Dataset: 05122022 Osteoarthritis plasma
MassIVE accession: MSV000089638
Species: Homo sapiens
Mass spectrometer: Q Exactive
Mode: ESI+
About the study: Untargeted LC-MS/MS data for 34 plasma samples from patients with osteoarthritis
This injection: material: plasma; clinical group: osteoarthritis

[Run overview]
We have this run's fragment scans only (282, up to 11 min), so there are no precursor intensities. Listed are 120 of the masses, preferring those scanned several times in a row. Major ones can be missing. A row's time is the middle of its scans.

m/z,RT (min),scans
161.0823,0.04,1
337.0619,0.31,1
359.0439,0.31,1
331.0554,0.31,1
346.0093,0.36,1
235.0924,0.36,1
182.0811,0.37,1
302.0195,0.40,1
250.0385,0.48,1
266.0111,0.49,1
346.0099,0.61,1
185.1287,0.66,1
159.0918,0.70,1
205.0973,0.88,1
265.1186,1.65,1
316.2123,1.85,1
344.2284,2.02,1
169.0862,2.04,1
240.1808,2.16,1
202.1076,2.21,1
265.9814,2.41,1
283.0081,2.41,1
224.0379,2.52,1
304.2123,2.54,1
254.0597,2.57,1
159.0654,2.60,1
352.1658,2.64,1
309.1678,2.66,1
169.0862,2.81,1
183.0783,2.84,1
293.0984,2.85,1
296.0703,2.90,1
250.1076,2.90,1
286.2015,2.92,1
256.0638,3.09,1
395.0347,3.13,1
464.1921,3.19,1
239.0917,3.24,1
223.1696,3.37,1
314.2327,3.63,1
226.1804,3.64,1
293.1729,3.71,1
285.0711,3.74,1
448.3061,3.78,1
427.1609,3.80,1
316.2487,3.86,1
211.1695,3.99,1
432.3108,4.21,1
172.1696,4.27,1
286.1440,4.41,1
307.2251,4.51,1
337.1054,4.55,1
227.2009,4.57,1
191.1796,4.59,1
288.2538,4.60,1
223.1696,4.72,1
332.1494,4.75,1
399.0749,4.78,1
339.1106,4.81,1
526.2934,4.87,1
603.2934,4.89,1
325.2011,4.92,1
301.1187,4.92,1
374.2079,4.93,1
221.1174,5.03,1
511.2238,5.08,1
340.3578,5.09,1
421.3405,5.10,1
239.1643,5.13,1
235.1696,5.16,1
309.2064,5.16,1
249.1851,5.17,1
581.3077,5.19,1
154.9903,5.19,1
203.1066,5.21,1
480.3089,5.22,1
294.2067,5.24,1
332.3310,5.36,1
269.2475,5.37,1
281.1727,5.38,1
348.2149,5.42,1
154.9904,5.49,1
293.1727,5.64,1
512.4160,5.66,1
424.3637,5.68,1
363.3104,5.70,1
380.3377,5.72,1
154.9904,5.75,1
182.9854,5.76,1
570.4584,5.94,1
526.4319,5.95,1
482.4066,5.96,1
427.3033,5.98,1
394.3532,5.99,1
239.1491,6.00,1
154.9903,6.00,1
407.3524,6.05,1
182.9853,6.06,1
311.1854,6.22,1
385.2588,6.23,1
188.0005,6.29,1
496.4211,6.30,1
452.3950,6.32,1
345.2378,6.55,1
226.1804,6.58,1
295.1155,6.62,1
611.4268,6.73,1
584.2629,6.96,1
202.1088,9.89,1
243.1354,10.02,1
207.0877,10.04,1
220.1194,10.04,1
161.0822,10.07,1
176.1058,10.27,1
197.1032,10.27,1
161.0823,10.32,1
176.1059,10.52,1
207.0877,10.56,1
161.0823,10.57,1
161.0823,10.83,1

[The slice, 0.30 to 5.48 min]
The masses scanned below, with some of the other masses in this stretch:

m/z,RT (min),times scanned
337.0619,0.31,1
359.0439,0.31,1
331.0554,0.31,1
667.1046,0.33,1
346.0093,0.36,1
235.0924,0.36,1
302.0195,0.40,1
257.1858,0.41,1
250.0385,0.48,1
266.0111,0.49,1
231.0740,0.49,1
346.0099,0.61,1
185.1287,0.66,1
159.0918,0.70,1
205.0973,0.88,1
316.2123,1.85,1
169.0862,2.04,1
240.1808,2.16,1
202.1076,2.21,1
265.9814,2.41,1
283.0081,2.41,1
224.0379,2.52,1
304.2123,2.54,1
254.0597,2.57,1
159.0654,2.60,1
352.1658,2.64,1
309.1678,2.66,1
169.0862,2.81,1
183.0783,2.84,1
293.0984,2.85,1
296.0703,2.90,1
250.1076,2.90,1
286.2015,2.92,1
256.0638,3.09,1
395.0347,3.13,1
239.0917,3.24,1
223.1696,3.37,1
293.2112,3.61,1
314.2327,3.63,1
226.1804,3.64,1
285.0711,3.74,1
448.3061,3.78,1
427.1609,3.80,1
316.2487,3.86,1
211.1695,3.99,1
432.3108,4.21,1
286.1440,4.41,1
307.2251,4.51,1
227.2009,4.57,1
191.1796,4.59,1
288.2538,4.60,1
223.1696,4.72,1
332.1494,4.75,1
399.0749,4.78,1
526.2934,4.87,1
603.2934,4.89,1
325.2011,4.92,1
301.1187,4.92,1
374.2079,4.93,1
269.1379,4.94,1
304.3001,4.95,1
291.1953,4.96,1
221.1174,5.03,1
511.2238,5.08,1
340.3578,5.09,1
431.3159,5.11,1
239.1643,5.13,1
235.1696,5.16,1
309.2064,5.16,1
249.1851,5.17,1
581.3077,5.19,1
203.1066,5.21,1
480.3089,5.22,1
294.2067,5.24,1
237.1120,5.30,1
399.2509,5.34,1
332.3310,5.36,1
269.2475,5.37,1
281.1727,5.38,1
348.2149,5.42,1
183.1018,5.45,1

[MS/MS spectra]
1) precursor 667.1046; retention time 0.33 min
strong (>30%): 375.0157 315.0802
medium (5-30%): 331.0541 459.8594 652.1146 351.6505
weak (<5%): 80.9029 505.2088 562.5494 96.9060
Tentative formulas, best first: C30H23N2O16+ 0.10.

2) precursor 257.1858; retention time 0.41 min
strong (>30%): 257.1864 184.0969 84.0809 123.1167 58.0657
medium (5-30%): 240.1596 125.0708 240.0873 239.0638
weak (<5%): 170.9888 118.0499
[M+H]+ of C13H24N2O3, probably CC1(C)CC(NC(=O)CCC(=O)O)CC(C)(C)N1. (p = 0.71).
Candidates for C13H24N2O3 [M+H]+, with the chance of each: CC1(C)CC(NC(=O)CCC(=O)O)CC(C)(C)N1 (71%); none of these (29%)
Fragment ions: 58.0657 C3H8N+; 84.0809 C5H10N+ tetrahydropyridinium (piperidine type); 118.0499 C4H8NO3+ from *NC(=O)CCC(=O)O; 123.1167 C9H15+; 125.0708 C6H9N2O+; 184.0969 C9H14NO3+ (loss of C4H11N); 240.1596 C13H22NO3+ (loss of NH3); 257.1864 C13H25N2O3+ (precursor)

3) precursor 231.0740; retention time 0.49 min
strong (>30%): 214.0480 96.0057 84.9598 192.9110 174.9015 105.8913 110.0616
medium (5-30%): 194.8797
[M+Na]+ of C10H12N2O3; best candidate, uncertain: Kynurenine, Nc1ccccc1C(=O)CC(N)C(=O)O.

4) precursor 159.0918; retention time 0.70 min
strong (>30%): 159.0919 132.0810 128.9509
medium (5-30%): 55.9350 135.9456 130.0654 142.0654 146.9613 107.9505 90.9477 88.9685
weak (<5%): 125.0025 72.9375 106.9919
Composition C10H11N2+; not identified further.

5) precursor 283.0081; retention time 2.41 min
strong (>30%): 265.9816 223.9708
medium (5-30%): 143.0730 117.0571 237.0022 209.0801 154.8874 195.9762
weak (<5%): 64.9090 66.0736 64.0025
Tentatively 5-Bromo-tryptophan, NC(Cc1c[nH]c2ccc(Br)cc12)C(=O)O or a related isomer (C11H11BrN2O2, [M+H]+). (p = 0.51). Class: Indoles and derivatives.
Candidates for C11H11BrN2O2 [M+H]+, with the chance of each: 5-Bromo-tryptophan, NC(Cc1c[nH]c2ccc(Br)cc12)C(=O)O (22%); 2-amino-3-(6-bromo-1H-indol-3-yl)propanoic acid, NC(Cc1c[nH]c2cc(Br)ccc12)C(=O)O (18%); none of these (60%)
Fragment ions: 117.0571 C8H7N+•; 143.0730 C10H9N+•; 195.9762 C8H7BrN+ (loss of C3H5NO2); 223.9708 C9H7BrNO+ (loss of C2H5NO); 237.0022 C10H10BrN2+ (loss of CH2O2); 265.9816 C11H9BrNO2+ (loss of NH3)

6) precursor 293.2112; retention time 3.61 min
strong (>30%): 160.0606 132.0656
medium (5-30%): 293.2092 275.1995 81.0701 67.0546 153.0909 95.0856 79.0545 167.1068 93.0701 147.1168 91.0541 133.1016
Ion formula probably C18H29O3+. The call may need more than this one scan. Some main peaks are unassigned, so the spectrum may be mixed.

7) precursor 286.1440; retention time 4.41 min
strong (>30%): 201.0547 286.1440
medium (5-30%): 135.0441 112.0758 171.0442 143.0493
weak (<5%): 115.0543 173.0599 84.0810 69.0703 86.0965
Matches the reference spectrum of Piperine. Formula C17H19NO3, ion [M+H]+, structure O=C(C=CC=Cc1ccc2c(c1)OCO2)N1CCCCC1. Compound class: Alkaloids and derivatives.
Fragment ions: 69.0703 C5H9+; 84.0810 C5H10N+ tetrahydropyridinium (piperidine type); 86.0965 C5H12N+ from *N1CCCCC1; 112.0758 C6H10NO+ from *C(=O)N1CCCCC1; 115.0543 C9H7+; 135.0441 C8H7O2+; 143.0493 C10H7O+; 171.0442 C11H7O2+; 173.0599 C11H9O2+ from *C=CC=Cc1ccc2c(c1)OCO2; 201.0547 C12H9O3+ from *C(=O)C=CC=Cc1ccc2c(c1)OCO2; 286.1440 C17H20NO3+ (precursor)

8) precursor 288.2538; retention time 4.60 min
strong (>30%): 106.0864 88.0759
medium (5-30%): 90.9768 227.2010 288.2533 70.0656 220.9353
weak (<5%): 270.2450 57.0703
Level 2: Lauryl diethanolamide | C16H33NO3 | [M+H]+ | C(CC)CCCCCCCCC(=O)N(CCO)CCO Chain isomers are possible. (Lipids and lipid-like molecules / Fatty Acyls).
Fragment ions: 57.0703 C4H9+; 70.0656 C4H8N+; 88.0759 C4H10NO+; 106.0864 C4H12NO2+; 227.2010 C14H27O2+ (loss of C2H7NO); 288.2533 C16H34NO3+ (precursor)

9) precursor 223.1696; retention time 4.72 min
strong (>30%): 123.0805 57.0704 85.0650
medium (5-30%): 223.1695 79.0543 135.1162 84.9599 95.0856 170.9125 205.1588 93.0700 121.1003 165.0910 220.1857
Composition C14H23O2+; not identified further. (p = 1.00).
Fragment ions: 57.0704 C4H9+; 79.0543 C6H7+; 85.0650 C5H9O+; 93.0700 C7H9+; 95.0856 C7H11+; 121.1003 C9H13+; 123.0805 C8H11O+; 135.1162 C10H15+ (loss of C4H8O2); 165.0910 C10H13O2+ (loss of C4H10); 205.1588 C14H21O+ (loss of H2O); 223.1695 C14H23O2+ (precursor)

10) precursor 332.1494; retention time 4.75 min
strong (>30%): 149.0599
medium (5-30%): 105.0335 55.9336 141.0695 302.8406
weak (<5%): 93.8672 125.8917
Composition C18H22NO5+; not identified further. (p = 0.95).
Fragment ions: 105.0335 C7H5O+; 141.0695 C11H9+; 149.0599 C9H9O2+

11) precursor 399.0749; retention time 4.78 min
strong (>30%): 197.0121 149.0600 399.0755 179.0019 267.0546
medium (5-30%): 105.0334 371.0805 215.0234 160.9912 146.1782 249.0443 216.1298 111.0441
Losses from the precursor: CO to 371.0805. By mass alone: 111.0441 C6H7O2+.

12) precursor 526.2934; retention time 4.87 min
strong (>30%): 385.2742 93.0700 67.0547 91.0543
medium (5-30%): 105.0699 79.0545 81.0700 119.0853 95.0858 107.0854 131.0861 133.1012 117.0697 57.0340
Level 3: LPE 22:6 | C27H44NO7P | [M+H]+.
Fragment ions: 57.0340 C3H5O+; 67.0547 C5H7+; 79.0545 C6H7+; 81.0700 C6H9+; 91.0543 C7H7+; 93.0700 C7H9+; 95.0858 C7H11+; 105.0699 C8H9+; 107.0854 C8H11+; 117.0697 C9H9+; 119.0853 C9H11+; 131.0861 C10H11+; 133.1012 C10H13+; 385.2742 C25H37O3+

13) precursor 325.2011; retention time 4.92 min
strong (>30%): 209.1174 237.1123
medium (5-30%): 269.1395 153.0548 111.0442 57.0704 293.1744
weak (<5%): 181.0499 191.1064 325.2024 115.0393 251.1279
Ion formula probably C18H29O5+. (p = 0.84).
Fragment ions: 57.0704 C4H9+; 111.0442 C6H7O2+; 153.0548 C8H9O3+; 181.0499 C9H9O4+; 209.1174 C12H17O3+; 237.1123 C13H17O4+ (loss of C5H12O); 269.1395 C14H21O5+ (loss of C4H8); 293.1744 C17H25O4+ (loss of CH4O); 325.2024 C18H29O5+ (precursor)

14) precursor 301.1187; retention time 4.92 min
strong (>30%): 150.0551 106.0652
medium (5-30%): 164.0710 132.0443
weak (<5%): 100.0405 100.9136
Composition C16H17N2O4+; not identified further. (p = 1.00). Class: Benzene and substituted derivatives.
Fragment ions: 106.0652 C7H8N+; 132.0443 C8H6NO+; 150.0551 C8H8NO2+; 164.0710 C9H10NO2+

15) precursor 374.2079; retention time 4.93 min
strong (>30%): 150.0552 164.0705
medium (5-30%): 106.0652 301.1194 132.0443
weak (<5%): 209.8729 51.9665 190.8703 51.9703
Ion C20H28N3O4+, likely [M+NH4]+ of C20H24N2O4; structure open. (p = 0.97). Class: Benzene and substituted derivatives.
Candidates for C20H24N2O4 [M+NH4]+, with the chance of each: COC(=O)Nc1ccc(Cc2ccc(NC(=O)OC(C)(C)C)cc2)cc1 (in silico) (10%); CCCCOC(=O)Nc1ccc(Cc2ccc(NC(=O)OC)cc2)cc1 (5%); none of these (85%)
Fragment ions: 106.0652 C7H8N+; 132.0443 C8H6NO+; 150.0552 C8H8NO2+; 164.0705 C9H10NO2+; 301.1194 C16H17N2O4+ (loss of C4H11N)

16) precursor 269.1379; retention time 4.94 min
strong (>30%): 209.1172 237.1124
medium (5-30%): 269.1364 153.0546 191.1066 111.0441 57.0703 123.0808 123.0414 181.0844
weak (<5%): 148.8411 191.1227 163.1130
Ion C14H21O5+, likely [M+H]+ of C14H20O5; structure open. (p = 0.96).
Candidates for C14H20O5 [M+H]+, with the chance of each: methyl 5-(4,4-dimethyl-2,6-dioxocyclohexyl)-5-oxopentanoate, COC(=O)CCCC(=O)C1C(=O)CC(C)(C)CC1=O (17%); COC(=O)CC1CCOC(=O)C12CC(C)(C)CC2=O (12%); COC(=O)CCC(O)=C1C(=O)CC(C)(C)C(C)C1=O (in silico) (4%); none of these (67%)
Fragment ions: 57.0703 C4H9+; 111.0441 C6H7O2+; 123.0808 C8H11O+; 153.0546 C8H9O3+; 191.1066 C12H15O2+ (loss of C2H6O3); 209.1172 C12H17O3+ (loss of C2H4O2); 237.1124 C13H17O4+ (loss of CH4O); 269.1364 C14H21O5+ (precursor)

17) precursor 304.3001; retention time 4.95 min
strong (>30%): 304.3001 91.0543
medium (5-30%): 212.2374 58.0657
Benzododecinium, CCCCCCCCCCCC[N+](C)(C)Cc1ccccc1 or a close isomer (C21H38N, [M]+). (p = 0.97). Class: Benzene and substituted derivatives.
Fragment ions: 58.0657 C3H8N+; 91.0543 C7H7+; 212.2374 C14H30N+ (loss of C7H8); 304.3001 C21H38N+ (precursor)

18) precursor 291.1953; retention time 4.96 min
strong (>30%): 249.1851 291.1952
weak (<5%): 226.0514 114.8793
Composition C18H27O3+; not identified further. (p = 0.92).
Candidates for C18H26O3 [M+H]+, with the chance of each: COc1cc(C)c(OC(C)=O)c2c1C(C)CCC2C(C)C (12%); none of these (88%)
Fragment ions: 249.1851 C16H25O2+ (loss of C2H2O); 291.1952 C18H27O3+ (precursor)

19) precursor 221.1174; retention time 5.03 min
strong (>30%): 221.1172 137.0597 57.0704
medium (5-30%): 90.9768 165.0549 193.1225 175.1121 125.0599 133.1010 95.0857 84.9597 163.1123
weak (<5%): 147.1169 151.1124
Composition C13H17O3+; not identified further. (p = 0.99).
Fragment ions: 57.0704 C4H9+; 95.0857 C7H11+; 125.0599 C7H9O2+ (loss of C6H8O); 133.1010 C10H13+ (loss of C3H4O3); 137.0597 C8H9O2+ (loss of C5H8O); 147.1169 C11H15+ (loss of C2H2O3); 151.1124 C10H15O+ (loss of C3H2O2); 163.1123 C11H15O+ (loss of C2H2O2); 165.0549 C9H9O3+ (loss of C4H8); 175.1121 C12H15O+ (loss of CH2O2); 193.1225 C12H17O2+ (loss of CO); 221.1172 C13H17O3+ (precursor)

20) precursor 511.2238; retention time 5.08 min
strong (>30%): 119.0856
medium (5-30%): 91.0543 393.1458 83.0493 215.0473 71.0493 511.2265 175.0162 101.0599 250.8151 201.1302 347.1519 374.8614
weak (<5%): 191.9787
Ion formula probably C29H36O6P+. (p = 0.78).
Candidates for C29H35O6P [M+H]+, with the chance of each: CC(C)(c1ccccc1)c1ccc(OP2(=O)OCC(CO)(CO)CO2)c(C(C)(C)c2ccccc2)c1 (in silico) (10%); none of these (90%)
Fragment ions: 71.0493 C4H7O+; 83.0493 C5H7O+; 91.0543 C7H7+; 101.0599 C5H9O2+; 119.0856 C9H11+; 175.0162 C6H8O4P+; 215.0473 C9H12O4P+; 393.1458 C20H26O6P+; 511.2265 C29H36O6P+ (precursor)

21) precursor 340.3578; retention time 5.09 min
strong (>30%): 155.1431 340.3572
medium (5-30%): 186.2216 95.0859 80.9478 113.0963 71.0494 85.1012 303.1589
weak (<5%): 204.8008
Composition C22H46NO+; not identified further. (p = 1.00).
Fragment ions: 71.0494 C4H7O+; 85.1012 C6H13+; 95.0859 C7H11+; 113.0963 C7H13O+; 155.1431 C10H19O+; 186.2216 C12H28N+; 340.3572 C22H46NO+ (precursor)

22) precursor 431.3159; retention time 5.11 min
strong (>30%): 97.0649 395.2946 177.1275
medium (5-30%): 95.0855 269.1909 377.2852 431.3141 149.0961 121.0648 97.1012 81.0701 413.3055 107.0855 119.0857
CC(CCCC(C)C1CCC2C3C(O)CC4=CC(=O)CCC4(C)C3CCC12C)C(=O)O; C27H42O4, [M+H]+. No standard was run. (p = 0.95). Class: Steroids and steroid derivatives.
Candidates for C27H42O4 [M+H]+, with the chance of each: CC(CCCC(C)C1CCC2C3C(O)CC4=CC(=O)CCC4(C)C3CCC12C)C(=O)O (95%); none of these (5%)
Fragment ions: 81.0701 C6H9+; 95.0855 C7H11+; 97.0649 C6H9O+; 97.1012 C7H13+; 107.0855 C8H11+; 119.0857 C9H11+; 121.0648 C8H9O+; 149.0961 C10H13O+; 177.1275 C12H17O+; 269.1909 C19H25O+; 377.2852 C27H37O+ (loss of 3 H2O); 395.2946 C27H39O2+ (loss of 2 H2O); 413.3055 C27H41O3+ (loss of H2O); 431.3141 C27H43O4+ (precursor)

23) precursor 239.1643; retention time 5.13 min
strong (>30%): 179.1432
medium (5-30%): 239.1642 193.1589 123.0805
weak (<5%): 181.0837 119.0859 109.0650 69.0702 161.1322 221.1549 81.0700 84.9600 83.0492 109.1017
Composition C14H23O3+; not identified further. (p = 1.00).
Fragment ions: 109.0650 C7H9O+; 119.0859 C9H11+; 123.0805 C8H11O+; 179.1432 C12H19O+ (loss of C2H4O2); 193.1589 C13H21O+ (loss of CH2O2); 239.1642 C14H23O3+ (precursor)

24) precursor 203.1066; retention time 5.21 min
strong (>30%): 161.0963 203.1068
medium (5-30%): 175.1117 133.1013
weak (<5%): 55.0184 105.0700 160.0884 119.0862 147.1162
Composition C13H15O2+; not identified further. (p = 1.00).
Fragment ions: 55.0184 C3H3O+; 133.1013 C10H13+ (loss of C3H2O2); 161.0963 C11H13O+ (loss of C2H2O); 175.1117 C12H15O+ (loss of CO); 203.1068 C13H15O2+ (precursor)

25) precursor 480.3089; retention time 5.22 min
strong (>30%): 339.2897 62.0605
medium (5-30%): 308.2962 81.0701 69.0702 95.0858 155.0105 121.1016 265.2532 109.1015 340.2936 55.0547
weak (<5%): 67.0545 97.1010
Lipid: LPE 18:1 (C23H46NO7P, [M+H]+).
Fragment ions: 55.0547 C4H7+; 62.0605 C2H8NO+; 67.0545 C5H7+; 69.0702 C5H9+; 81.0701 C6H9+; 95.0858 C7H11+; 97.1010 C7H13+; 109.1015 C8H13+; 121.1016 C9H13+; 155.0105 C3H8O5P+; 265.2532 C18H33O+; 308.2962 C20H38NO+; 339.2897 C21H39O3+

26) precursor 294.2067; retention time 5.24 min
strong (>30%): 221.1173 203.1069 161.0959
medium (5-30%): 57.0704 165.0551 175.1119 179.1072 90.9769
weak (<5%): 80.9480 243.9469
Composition C17H28NO3+; not identified further. (p = 1.00). Class: Benzene and substituted derivatives.
Fragment ions: 57.0704 C4H9+; 161.0959 C11H13O+; 165.0551 C9H9O3+; 175.1119 C12H15O+; 179.1072 C11H15O2+; 221.1173 C13H17O3+ (loss of C4H11N)

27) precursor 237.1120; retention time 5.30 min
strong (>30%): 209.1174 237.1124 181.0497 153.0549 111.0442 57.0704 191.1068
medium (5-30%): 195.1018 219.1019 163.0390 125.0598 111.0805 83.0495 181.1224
Composition C13H17O4+; not identified further. (p = 0.99).
Fragment ions: 57.0704 C4H9+; 83.0495 C5H7O+; 111.0442 C6H7O2+; 111.0805 C7H11O+; 125.0598 C7H9O2+; 153.0549 C8H9O3+ (loss of C5H8O); 163.0390 C9H7O3+ (loss of C4H10O); 181.0497 C9H9O4+ (loss of C4H8); 181.1224 C11H17O2+ (loss of C2O2); 191.1068 C12H15O2+ (loss of CH2O2); 195.1018 C11H15O3+ (loss of C2H2O); 209.1174 C12H17O3+ (loss of CO); 219.1019 C13H15O3+ (loss of H2O); 237.1124 C13H17O4+ (precursor)

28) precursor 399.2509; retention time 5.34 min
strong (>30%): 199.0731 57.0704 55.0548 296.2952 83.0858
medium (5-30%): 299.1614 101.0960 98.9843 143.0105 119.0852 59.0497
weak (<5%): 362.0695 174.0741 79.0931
Composition C18H40O7P+; not identified further. (p = 1.00). Class: Organic phosphoric acids and derivatives.
Fragment ions: 55.0548 C4H7+; 57.0704 C4H9+; 59.0497 C3H7O+; 83.0858 C6H11+; 98.9843 H4O4P+; 101.0960 C6H13O+; 119.0852 C9H11+; 143.0105 C2H8O5P+; 199.0731 C6H16O5P+; 299.1614 C12H28O6P+

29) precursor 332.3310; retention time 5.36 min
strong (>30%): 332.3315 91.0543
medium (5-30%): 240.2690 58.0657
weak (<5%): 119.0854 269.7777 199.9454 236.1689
Benzyl-dimethyl-tetradecylammonium, CCCCCCCCCCCCCC[N+](C)(C)Cc1ccccc1 or a close isomer (C23H42N, [M]+). (p = 0.96). Class: Benzene and substituted derivatives.
Fragment ions: 58.0657 C3H8N+; 91.0543 C7H7+; 119.0854 C9H11+; 240.2690 C16H34N+ (loss of C7H8); 332.3315 C23H42N+ (precursor)

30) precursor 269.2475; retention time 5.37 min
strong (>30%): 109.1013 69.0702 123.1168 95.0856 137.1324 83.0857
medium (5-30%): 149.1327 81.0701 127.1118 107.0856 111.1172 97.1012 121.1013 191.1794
Ion C17H33O2+, likely [M+H]+ of C17H32O2; structure open. (p = 0.86).
Candidates for C17H32O2 [M+H]+, with the chance of each: CC(O)CC1C(C)(O)CCC2C(C)(C)CCCC21C (16%); none of these (84%)
Fragment ions: 69.0702 C5H9+; 81.0701 C6H9+; 83.0857 C6H11+; 95.0856 C7H11+; 97.1012 C7H13+; 107.0856 C8H11+; 109.1013 C8H13+; 111.1172 C8H15+; 121.1013 C9H13+; 123.1168 C9H15+; 127.1118 C8H15O+; 137.1324 C10H17+; 191.1794 C14H23+

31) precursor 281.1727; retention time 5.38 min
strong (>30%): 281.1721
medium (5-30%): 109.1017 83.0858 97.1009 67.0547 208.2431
Ion formula probably C14H26NaO4+. (p = 0.51).
Candidates for C14H26O4 [M+Na]+, with the chance of each: Tetradecanedioic acid, O=C(O)CCCCCCCCCCCCC(=O)O (44%); none of these (56%)
Fragment ions: 67.0547 C5H7+; 83.0858 C6H11+; 97.1009 C7H13+; 109.1017 C8H13+; 281.1721 C14H26NaO4+ (precursor)

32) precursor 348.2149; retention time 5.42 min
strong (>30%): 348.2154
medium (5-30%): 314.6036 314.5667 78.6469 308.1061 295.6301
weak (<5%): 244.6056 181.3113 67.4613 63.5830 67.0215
Composition C18H31NNaO4+; not identified further. This ion alone may not settle the call.

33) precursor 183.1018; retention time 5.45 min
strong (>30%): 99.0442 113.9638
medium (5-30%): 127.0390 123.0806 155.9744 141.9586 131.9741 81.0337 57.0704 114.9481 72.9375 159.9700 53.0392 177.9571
Ion formula probably C10H15O3+. (p = 0.60).
Fragment ions: 53.0392 C4H5+; 57.0704 C4H9+; 81.0337 C5H5O+; 99.0442 C5H7O2+ (loss of C5H8O); 123.0806 C8H11O+ (loss of C2H4O2); 127.0390 C6H7O3+ (loss of C4H8)

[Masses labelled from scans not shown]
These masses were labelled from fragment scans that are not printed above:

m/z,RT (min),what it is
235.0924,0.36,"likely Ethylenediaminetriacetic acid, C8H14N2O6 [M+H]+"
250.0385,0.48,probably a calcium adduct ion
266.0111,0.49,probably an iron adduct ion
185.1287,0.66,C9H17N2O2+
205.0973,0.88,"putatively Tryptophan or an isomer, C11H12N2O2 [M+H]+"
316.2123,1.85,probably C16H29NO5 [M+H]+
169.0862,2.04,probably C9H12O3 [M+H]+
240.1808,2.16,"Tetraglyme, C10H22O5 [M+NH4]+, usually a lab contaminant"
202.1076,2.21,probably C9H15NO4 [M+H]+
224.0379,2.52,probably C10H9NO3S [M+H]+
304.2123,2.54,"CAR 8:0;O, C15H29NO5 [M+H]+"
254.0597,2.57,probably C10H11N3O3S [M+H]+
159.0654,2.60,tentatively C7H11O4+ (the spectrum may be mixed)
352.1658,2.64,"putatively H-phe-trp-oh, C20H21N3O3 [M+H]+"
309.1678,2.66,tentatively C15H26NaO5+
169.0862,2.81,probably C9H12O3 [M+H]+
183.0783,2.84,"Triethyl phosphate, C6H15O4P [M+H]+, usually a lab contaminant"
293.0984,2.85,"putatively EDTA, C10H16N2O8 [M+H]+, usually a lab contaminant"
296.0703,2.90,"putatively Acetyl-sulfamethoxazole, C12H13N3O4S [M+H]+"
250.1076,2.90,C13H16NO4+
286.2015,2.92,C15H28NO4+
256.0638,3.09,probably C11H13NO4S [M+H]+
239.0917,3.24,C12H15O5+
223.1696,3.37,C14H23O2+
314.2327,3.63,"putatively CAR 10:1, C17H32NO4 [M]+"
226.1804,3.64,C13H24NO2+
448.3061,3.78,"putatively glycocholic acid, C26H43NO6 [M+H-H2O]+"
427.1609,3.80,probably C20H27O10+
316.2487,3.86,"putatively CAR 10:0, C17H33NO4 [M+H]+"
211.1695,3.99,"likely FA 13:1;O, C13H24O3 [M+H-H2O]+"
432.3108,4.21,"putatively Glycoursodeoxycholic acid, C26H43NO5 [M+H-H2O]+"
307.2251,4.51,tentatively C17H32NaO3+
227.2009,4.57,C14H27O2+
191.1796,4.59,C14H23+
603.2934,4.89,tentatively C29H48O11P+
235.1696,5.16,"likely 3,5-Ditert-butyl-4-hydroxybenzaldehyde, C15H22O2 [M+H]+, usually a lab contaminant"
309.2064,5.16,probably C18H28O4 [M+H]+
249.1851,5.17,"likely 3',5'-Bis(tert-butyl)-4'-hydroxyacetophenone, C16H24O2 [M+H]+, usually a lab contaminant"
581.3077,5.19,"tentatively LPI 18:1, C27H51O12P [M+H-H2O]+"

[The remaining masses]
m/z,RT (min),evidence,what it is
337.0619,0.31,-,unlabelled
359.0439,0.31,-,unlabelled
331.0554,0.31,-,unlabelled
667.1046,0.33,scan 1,unlabelled
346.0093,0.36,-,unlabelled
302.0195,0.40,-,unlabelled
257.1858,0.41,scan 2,"likely CC1(C)CC(NC(=O)CCC(=O)O)CC(C)(C)N1, C13H24N2O3 [M+H]+, usually a lab contaminant"
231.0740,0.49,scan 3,"tentatively Kynurenine, C10H12N2O3 [M+Na]+"
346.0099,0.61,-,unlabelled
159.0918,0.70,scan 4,probably C10H11N2+
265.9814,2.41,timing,probably [M+H-NH3]+ of the molecule that gives 283.0081 (tentatively 5-Bromo-tryptophan or an isomer)
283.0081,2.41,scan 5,"tentatively 5-Bromo-tryptophan or an isomer, C11H11BrN2O2 [M+H]+"
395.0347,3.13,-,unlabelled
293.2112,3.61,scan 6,tentatively C18H29O3+ (the spectrum may be mixed)
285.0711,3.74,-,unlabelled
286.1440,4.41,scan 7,"putatively Piperine, C17H19NO3 [M+H]+"
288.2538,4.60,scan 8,"putatively Lauryl diethanolamide or an isomer, C16H33NO3 [M+H]+, usually a lab contaminant"
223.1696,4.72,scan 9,C14H23O2+
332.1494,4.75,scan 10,C18H22NO5+
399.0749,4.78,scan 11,unlabelled
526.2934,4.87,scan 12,"LPE 22:6, C27H44NO7P [M+H]+"
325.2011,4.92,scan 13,tentatively C18H29O5+
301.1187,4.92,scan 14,C16H17N2O4+
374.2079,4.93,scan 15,probably C20H24N2O4 [M+NH4]+
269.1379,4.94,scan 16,probably C14H20O5 [M+H]+
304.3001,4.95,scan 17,"Benzododecinium or an isomer, C21H38N [M]+, usually a lab contaminant"
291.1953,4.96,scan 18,C18H27O3+
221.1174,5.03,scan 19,C13H17O3+
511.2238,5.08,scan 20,tentatively C29H36O6P+
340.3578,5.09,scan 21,C22H46NO+
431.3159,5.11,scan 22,"CC(CCCC(C)C1CCC2C3C(O)CC4=CC(=O)CCC4(C)C3CCC12C)C(=O)O, C27H42O4 [M+H]+"
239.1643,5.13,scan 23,C14H23O3+
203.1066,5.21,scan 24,C13H15O2+
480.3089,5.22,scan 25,"LPE 18:1, C23H46NO7P [M+H]+"
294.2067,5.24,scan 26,C17H28NO3+
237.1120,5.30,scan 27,C13H17O4+
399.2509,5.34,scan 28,C18H40O7P+
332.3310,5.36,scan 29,"Benzyl-dimethyl-tetradecylammonium or an isomer, C23H42N [M]+, usually a lab contaminant"
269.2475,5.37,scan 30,probably C17H32O2 [M+H]+
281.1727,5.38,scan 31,tentatively C14H26NaO4+
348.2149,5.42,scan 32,probably C18H31NNaO4+
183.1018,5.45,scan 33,tentatively C10H15O3+

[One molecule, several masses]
- At 2.41 min, 2 masses probably come from one molecule, tentatively 5-Bromo-tryptophan or an isomer (C11H11BrN2O2): 283.0081 [M+H]+ and 265.9814 [M+H-NH3]+.